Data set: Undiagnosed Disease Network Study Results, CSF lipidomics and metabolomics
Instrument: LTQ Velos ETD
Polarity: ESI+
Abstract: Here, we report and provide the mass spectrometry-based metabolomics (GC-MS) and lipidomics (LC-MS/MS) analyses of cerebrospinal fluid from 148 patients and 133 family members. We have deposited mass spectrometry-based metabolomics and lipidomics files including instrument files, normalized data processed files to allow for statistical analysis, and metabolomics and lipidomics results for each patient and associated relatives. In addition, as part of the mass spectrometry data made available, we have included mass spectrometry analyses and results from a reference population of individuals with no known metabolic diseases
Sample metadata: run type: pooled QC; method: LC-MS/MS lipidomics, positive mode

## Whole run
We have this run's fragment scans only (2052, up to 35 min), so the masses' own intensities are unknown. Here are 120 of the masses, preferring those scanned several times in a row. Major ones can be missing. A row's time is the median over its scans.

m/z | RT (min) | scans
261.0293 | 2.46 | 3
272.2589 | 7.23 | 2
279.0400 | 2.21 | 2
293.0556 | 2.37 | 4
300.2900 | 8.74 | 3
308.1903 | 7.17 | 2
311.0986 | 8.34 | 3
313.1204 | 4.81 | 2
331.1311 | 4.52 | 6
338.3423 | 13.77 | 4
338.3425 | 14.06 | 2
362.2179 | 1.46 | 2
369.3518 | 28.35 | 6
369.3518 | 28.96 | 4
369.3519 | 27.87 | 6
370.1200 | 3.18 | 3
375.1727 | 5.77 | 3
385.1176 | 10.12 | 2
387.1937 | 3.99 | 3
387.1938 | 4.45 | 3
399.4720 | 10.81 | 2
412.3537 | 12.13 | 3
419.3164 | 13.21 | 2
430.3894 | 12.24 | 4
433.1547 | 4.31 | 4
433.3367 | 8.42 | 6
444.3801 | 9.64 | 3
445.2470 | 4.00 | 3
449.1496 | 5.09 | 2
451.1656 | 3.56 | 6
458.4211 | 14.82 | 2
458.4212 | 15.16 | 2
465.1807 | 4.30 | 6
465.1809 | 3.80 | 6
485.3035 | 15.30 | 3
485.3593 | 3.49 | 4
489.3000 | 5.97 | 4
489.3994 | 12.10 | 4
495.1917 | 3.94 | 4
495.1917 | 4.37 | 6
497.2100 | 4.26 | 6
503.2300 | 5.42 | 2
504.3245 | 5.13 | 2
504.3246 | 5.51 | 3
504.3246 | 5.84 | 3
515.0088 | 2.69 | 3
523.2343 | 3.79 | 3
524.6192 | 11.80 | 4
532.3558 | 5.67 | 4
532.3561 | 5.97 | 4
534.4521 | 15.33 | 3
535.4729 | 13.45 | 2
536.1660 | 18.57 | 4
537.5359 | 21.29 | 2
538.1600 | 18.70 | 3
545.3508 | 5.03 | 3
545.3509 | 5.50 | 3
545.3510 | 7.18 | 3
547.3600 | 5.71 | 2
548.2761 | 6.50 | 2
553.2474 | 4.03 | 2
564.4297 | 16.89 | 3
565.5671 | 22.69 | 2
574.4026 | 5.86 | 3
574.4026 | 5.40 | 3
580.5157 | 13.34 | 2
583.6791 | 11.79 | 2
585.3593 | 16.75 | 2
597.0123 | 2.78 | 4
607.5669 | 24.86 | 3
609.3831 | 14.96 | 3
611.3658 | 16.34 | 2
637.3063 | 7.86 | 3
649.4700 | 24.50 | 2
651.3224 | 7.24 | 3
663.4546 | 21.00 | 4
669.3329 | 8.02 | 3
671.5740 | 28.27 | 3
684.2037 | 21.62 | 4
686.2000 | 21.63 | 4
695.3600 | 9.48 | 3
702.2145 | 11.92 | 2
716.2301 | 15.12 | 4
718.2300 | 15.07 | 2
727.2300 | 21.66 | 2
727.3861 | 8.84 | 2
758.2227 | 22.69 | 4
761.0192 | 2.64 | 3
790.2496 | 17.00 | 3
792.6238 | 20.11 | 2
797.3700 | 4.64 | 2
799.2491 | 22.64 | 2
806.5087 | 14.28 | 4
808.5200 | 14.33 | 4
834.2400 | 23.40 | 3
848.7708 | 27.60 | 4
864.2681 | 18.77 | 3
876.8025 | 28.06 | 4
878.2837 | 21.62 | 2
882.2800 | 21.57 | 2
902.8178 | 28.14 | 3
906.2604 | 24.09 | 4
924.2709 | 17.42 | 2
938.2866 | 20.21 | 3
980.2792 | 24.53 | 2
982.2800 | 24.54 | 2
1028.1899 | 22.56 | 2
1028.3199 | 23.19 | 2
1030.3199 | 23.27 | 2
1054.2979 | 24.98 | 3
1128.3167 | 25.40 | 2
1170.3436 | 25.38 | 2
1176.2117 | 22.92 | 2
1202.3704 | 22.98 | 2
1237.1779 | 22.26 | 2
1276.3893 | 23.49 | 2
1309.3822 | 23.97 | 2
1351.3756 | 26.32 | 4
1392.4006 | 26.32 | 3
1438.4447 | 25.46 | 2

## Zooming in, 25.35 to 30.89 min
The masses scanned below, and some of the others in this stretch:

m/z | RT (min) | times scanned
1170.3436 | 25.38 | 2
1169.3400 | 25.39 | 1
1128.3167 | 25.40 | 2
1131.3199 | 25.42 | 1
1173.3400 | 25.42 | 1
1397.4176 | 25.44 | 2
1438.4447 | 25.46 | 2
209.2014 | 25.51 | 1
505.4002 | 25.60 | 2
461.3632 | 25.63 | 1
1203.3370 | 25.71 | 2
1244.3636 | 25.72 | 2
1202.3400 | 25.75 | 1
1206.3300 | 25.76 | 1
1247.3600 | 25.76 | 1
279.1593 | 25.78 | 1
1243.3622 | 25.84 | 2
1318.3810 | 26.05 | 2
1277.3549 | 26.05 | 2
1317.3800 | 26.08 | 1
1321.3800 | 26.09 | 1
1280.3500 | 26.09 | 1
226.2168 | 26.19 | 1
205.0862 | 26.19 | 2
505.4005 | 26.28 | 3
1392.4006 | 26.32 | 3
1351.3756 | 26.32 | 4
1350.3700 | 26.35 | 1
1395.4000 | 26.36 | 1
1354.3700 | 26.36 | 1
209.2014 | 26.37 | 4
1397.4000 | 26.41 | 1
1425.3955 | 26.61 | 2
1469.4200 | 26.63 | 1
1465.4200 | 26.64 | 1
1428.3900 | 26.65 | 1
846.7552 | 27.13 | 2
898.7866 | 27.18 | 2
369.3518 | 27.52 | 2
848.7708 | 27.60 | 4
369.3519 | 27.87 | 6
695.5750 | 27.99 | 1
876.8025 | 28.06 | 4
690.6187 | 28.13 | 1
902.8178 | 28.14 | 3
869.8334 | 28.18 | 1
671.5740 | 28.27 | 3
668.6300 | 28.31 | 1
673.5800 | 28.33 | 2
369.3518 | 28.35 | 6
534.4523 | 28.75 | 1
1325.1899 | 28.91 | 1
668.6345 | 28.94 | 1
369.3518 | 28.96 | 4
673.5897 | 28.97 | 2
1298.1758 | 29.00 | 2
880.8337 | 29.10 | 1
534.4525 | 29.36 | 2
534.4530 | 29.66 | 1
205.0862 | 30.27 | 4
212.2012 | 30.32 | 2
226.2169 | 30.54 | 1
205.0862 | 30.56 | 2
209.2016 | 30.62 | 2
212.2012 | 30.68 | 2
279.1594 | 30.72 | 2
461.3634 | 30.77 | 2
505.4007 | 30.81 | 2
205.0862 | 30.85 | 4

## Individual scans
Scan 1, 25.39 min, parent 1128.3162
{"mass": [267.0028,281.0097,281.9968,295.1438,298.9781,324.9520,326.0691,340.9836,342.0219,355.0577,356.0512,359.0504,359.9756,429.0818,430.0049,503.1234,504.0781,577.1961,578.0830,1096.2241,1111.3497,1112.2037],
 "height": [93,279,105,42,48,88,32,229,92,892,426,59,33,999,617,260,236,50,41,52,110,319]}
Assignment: Likely siloxane background ion. A better scan would help confirm this.

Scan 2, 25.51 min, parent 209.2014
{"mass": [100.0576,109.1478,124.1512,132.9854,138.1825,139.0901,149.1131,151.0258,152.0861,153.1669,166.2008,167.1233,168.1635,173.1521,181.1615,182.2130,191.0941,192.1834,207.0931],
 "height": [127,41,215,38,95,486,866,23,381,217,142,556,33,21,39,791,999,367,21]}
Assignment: Ion formula C13H25N2+; adduct and structure open. A better scan would help confirm this.

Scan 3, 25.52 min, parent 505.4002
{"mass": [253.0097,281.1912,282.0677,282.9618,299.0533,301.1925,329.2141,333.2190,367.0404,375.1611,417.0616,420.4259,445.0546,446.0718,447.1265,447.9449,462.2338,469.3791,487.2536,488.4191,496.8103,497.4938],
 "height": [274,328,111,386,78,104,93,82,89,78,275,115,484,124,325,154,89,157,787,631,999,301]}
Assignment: Ion formula probably C30H53N2O4+. A better scan would help confirm this. Much of the strong signal is not assigned to this ion.

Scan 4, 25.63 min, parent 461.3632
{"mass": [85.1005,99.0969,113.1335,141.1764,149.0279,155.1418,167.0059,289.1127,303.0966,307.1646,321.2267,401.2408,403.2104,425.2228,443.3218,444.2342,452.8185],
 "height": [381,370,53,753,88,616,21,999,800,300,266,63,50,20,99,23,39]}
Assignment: Ion formula C29H49O4+; adduct and structure open. A better scan would help confirm this. Much of the strong signal is not assigned to this ion.

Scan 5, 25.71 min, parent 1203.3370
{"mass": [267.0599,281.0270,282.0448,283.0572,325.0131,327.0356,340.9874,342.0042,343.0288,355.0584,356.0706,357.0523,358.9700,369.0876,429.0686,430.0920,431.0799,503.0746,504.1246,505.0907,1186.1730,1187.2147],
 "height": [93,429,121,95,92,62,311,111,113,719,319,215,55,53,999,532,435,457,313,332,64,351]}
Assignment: Likely siloxane background ion. A better scan would help confirm this.

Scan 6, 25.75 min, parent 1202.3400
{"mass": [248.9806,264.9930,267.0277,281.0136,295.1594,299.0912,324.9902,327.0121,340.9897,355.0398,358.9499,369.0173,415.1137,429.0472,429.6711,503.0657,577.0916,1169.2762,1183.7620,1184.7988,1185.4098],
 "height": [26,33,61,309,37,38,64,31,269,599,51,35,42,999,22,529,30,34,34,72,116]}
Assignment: Likely siloxane background ion. A better scan would help confirm this.

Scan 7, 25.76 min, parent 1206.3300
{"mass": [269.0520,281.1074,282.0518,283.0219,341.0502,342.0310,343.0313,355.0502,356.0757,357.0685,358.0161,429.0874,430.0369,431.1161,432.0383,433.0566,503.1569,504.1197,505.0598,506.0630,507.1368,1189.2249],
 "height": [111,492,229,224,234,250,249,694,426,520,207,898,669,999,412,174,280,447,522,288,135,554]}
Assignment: Likely siloxane background ion. A better scan would help confirm this.

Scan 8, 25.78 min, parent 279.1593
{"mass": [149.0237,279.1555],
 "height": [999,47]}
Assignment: Ion C16H23O4+, likely [M+H]+ of C16H22O4; structure open. Class: Benzene and substituted derivatives.
Peak assignments: 149.0237 C8H5O3+

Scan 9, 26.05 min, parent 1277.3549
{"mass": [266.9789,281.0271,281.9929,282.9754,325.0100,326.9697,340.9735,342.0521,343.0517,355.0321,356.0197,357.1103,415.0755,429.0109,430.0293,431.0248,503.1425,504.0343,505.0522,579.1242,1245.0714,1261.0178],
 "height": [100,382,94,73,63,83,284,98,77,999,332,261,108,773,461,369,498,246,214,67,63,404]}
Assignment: Likely siloxane background ion. A better scan would help confirm this.

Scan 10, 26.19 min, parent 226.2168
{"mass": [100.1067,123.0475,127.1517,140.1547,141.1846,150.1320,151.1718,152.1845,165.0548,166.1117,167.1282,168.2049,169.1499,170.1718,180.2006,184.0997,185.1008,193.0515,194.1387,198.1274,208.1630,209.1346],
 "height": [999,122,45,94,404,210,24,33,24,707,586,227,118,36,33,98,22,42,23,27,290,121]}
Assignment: Ion formula probably C14H28NO+. A better scan would help confirm this. Much of the strong signal is not assigned to this ion.

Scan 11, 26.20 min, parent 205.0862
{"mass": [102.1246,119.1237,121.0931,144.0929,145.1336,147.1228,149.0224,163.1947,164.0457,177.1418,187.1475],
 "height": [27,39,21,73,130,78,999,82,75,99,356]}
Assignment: Ion formula probably C12H13O3+. A better scan would help confirm this.

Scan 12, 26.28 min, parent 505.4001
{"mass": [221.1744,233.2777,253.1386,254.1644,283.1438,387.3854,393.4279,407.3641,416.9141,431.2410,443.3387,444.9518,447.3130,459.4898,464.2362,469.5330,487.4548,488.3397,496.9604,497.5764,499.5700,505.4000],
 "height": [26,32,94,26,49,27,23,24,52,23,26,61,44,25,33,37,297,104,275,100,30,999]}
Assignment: Ion formula probably C30H53N2O4+. A better scan would help confirm this.

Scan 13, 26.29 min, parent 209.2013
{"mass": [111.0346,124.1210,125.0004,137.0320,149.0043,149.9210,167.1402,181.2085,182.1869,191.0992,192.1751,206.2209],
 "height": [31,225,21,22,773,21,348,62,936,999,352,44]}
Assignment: Ion formula C13H25N2+; adduct and structure open. A better scan would help confirm this.

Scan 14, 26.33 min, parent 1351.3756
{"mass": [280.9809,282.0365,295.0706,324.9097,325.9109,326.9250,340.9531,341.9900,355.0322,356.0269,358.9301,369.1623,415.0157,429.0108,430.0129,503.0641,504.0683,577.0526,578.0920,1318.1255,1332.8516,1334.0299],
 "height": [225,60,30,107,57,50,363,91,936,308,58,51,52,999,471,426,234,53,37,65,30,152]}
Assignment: Likely siloxane background ion. A better scan would help confirm this.

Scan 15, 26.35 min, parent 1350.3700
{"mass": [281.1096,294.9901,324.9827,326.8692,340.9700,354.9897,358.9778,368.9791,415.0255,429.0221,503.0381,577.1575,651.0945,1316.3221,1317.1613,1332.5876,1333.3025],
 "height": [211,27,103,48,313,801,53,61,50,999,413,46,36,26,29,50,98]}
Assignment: Likely siloxane background ion. A better scan would help confirm this.

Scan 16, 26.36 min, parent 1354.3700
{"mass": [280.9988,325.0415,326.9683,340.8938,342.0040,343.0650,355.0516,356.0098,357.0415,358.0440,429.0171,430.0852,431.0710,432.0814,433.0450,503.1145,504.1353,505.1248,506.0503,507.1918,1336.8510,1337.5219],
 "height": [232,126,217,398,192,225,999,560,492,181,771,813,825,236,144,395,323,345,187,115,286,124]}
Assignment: Likely siloxane background ion. A better scan would help confirm this.

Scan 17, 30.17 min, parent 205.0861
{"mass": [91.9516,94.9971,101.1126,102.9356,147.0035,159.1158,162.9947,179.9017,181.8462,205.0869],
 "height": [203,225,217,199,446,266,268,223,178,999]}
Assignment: Ion formula probably C12H13O3+. A better scan would help confirm this.

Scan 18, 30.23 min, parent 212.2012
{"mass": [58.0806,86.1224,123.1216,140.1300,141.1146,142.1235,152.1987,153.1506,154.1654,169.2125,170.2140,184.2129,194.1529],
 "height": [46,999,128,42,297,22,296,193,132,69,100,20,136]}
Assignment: Ion formula probably C13H26NO+. A better scan would help confirm this. Much of the strong signal is not assigned to this ion.

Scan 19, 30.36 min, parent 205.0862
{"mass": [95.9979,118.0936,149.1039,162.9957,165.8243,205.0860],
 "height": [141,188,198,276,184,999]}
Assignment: Ion formula probably C12H13O3+. A better scan would help confirm this.

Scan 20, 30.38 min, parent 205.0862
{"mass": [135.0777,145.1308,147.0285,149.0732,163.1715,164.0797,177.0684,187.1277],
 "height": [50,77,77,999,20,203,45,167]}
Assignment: Ion formula probably C12H13O3+. A better scan would help confirm this. Much of the strong signal is not assigned to this ion.

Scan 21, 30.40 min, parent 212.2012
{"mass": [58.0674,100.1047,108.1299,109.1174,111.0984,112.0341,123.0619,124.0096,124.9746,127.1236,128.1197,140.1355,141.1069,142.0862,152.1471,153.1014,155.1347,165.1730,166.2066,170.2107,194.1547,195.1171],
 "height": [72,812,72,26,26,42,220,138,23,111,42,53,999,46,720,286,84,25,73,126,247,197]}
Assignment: Ion formula probably C13H26NO+. Much of the strong signal is not assigned to this ion.

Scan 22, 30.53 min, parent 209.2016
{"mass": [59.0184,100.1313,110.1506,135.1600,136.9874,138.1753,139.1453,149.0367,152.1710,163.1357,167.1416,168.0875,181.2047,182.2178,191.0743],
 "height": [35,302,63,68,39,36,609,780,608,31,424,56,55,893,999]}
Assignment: Likely siloxane background ion. A better scan would help confirm this.

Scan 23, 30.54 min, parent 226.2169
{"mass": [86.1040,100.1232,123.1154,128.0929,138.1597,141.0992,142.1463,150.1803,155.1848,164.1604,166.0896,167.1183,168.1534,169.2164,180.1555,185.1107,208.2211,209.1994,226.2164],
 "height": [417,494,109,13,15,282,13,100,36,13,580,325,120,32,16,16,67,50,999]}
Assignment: Ion formula probably C14H28NO+. A better scan would help confirm this.

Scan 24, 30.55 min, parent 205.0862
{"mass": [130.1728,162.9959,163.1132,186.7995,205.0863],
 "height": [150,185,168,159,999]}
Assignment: Ion formula probably C12H13O3+.

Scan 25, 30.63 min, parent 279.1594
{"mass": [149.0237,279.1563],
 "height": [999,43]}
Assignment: Ion C16H23O4+, likely [M+H]+ of C16H22O4; structure open.
Peak assignments: 149.0237 C8H5O3+; 279.1563 C16H23O4+ (precursor)
Structure candidates for C16H22O4 [M+H]+, most likely first: Dibutyl phthalate, CCCCOC(=O)c1ccccc1C(=O)OCCCC, p=0.27; Diisobutyl phthalate, CC(C)COC(=O)c1ccccc1C(=O)OCC(C)C, p=0.06; Octyl hydrogen phthalate, CCCCCCCCOC(=O)c1ccccc1C(=O)O, p=0.05; something else, p=0.62

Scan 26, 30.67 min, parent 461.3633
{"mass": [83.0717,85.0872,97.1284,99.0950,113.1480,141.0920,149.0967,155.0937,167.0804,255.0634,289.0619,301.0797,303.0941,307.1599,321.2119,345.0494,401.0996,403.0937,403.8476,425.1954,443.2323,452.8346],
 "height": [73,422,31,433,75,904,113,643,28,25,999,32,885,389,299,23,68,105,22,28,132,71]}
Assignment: Ion formula probably C29H49O4+. This ion alone may not settle the call. Much of the strong signal is not assigned to this ion.

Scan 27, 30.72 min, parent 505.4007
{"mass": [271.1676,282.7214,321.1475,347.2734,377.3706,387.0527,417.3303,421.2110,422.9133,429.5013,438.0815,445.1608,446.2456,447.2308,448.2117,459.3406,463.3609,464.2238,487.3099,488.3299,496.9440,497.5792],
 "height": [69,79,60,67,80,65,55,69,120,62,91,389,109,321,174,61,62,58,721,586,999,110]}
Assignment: Ion formula probably C30H53N2O4+. A better scan would help confirm this. Much of the strong signal is not assigned to this ion.

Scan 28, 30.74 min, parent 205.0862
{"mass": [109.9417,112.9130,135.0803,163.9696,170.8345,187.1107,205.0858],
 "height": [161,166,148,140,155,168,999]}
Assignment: Ion formula probably C12H13O3+. A better scan would help confirm this.

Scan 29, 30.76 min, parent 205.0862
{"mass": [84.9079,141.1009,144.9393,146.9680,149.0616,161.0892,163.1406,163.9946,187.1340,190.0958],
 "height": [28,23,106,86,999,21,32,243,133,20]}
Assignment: Ion formula probably C12H13O3+. A better scan would help confirm this. Much of the strong signal is not assigned to this ion.

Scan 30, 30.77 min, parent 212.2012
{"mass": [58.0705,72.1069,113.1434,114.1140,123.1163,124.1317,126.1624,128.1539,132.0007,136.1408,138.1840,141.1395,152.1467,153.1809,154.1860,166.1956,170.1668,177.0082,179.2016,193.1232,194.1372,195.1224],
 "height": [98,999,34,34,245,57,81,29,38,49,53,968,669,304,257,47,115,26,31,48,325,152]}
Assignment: Ion formula probably C13H26NO+. Much of the strong signal is not assigned to this ion.

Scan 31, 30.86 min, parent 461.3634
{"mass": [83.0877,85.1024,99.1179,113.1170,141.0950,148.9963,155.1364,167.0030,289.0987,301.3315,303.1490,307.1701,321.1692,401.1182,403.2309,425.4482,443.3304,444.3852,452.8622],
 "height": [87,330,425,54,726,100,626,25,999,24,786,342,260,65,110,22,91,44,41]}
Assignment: Ion formula probably C29H49O4+. This ion alone may not settle the call. Much of the strong signal is not assigned to this ion.

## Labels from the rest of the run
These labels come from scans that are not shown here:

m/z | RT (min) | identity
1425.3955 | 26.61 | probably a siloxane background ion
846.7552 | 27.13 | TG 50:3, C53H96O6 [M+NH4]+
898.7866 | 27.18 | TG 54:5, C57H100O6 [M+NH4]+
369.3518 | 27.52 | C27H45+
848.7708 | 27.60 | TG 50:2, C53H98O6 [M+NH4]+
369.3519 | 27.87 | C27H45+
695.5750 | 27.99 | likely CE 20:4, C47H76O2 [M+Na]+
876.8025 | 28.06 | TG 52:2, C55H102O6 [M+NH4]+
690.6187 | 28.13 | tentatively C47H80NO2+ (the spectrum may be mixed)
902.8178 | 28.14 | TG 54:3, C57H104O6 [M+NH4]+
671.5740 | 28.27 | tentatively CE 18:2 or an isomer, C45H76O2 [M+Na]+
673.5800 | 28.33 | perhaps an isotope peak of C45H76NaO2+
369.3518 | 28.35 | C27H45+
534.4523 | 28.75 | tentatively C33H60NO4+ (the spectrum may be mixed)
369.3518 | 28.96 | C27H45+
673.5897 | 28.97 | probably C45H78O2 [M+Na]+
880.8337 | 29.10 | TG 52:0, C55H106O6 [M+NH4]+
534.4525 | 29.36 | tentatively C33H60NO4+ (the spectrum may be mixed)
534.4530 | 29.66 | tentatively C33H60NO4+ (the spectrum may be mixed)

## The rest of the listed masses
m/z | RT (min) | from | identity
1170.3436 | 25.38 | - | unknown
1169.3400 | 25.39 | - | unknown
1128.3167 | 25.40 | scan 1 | probably a siloxane background ion
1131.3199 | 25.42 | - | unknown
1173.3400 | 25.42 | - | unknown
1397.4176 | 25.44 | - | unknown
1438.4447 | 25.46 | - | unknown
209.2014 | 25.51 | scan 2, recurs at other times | probably C13H25N2+ (perhaps background, or a peak's tail)
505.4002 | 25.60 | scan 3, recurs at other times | tentatively C30H53N2O4+ (the spectrum may be mixed) (perhaps background, or a peak's tail)
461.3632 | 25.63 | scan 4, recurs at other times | probably C29H49O4+ (the spectrum may be mixed) (perhaps background, or a peak's tail)
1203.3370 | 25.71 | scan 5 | probably a siloxane background ion
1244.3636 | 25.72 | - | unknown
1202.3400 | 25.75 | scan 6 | probably a siloxane background ion
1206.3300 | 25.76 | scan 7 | probably a siloxane background ion
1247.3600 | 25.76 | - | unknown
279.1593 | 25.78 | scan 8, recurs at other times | probably C16H22O4 [M+H]+ (perhaps background, or a peak's tail)
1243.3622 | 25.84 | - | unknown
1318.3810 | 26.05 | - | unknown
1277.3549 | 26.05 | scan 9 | probably a siloxane background ion
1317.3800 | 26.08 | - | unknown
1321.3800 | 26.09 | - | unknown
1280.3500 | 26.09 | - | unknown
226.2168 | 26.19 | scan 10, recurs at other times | tentatively C14H28NO+ (the spectrum may be mixed) (perhaps background, or a peak's tail)
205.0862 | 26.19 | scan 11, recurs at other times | tentatively C12H13O3+ (perhaps background, or a peak's tail)
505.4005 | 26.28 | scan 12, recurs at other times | tentatively C30H53N2O4+ (perhaps background, or a peak's tail)
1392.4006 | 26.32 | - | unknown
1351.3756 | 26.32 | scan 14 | probably a siloxane background ion
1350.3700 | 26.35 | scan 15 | probably a siloxane background ion
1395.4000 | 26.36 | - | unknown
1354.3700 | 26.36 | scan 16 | probably a siloxane background ion
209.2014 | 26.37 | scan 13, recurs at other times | probably C13H25N2+ (perhaps background, or a peak's tail)
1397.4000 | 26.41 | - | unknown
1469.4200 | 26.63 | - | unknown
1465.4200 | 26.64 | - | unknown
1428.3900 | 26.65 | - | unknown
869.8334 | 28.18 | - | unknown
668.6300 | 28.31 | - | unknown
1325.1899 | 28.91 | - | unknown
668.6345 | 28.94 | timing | probably [M+NH4]+ of the molecule that gives 673.5897 (C45H78O2)
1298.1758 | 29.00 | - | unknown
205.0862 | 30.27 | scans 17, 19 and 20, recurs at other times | tentatively C12H13O3+ (perhaps background, or a peak's tail)
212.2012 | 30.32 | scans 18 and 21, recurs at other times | tentatively C13H26NO+ (the spectrum may be mixed) (perhaps background, or a peak's tail)
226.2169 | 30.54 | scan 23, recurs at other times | tentatively C14H28NO+ (perhaps background, or a peak's tail)
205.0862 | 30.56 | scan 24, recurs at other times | tentatively C12H13O3+ (perhaps background, or a peak's tail)
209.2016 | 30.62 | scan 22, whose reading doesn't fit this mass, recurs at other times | unknown (perhaps background, or a peak's tail)
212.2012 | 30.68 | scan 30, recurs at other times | tentatively C13H26NO+ (the spectrum may be mixed) (perhaps background, or a peak's tail)
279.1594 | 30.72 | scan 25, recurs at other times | probably C16H22O4 [M+H]+ (perhaps background, or a peak's tail)
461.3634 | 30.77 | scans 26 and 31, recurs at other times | tentatively C29H49O4+ (the spectrum may be mixed) (perhaps background, or a peak's tail)
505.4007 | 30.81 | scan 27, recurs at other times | tentatively C30H53N2O4+ (the spectrum may be mixed) (perhaps background, or a peak's tail)
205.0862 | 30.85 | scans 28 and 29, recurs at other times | tentatively C12H13O3+ (perhaps background, or a peak's tail)

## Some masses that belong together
- At 28.97 min, 2 masses probably come from one molecule, C45H78O2: 673.5897 [M+Na]+ and 668.6345 [M+NH4]+.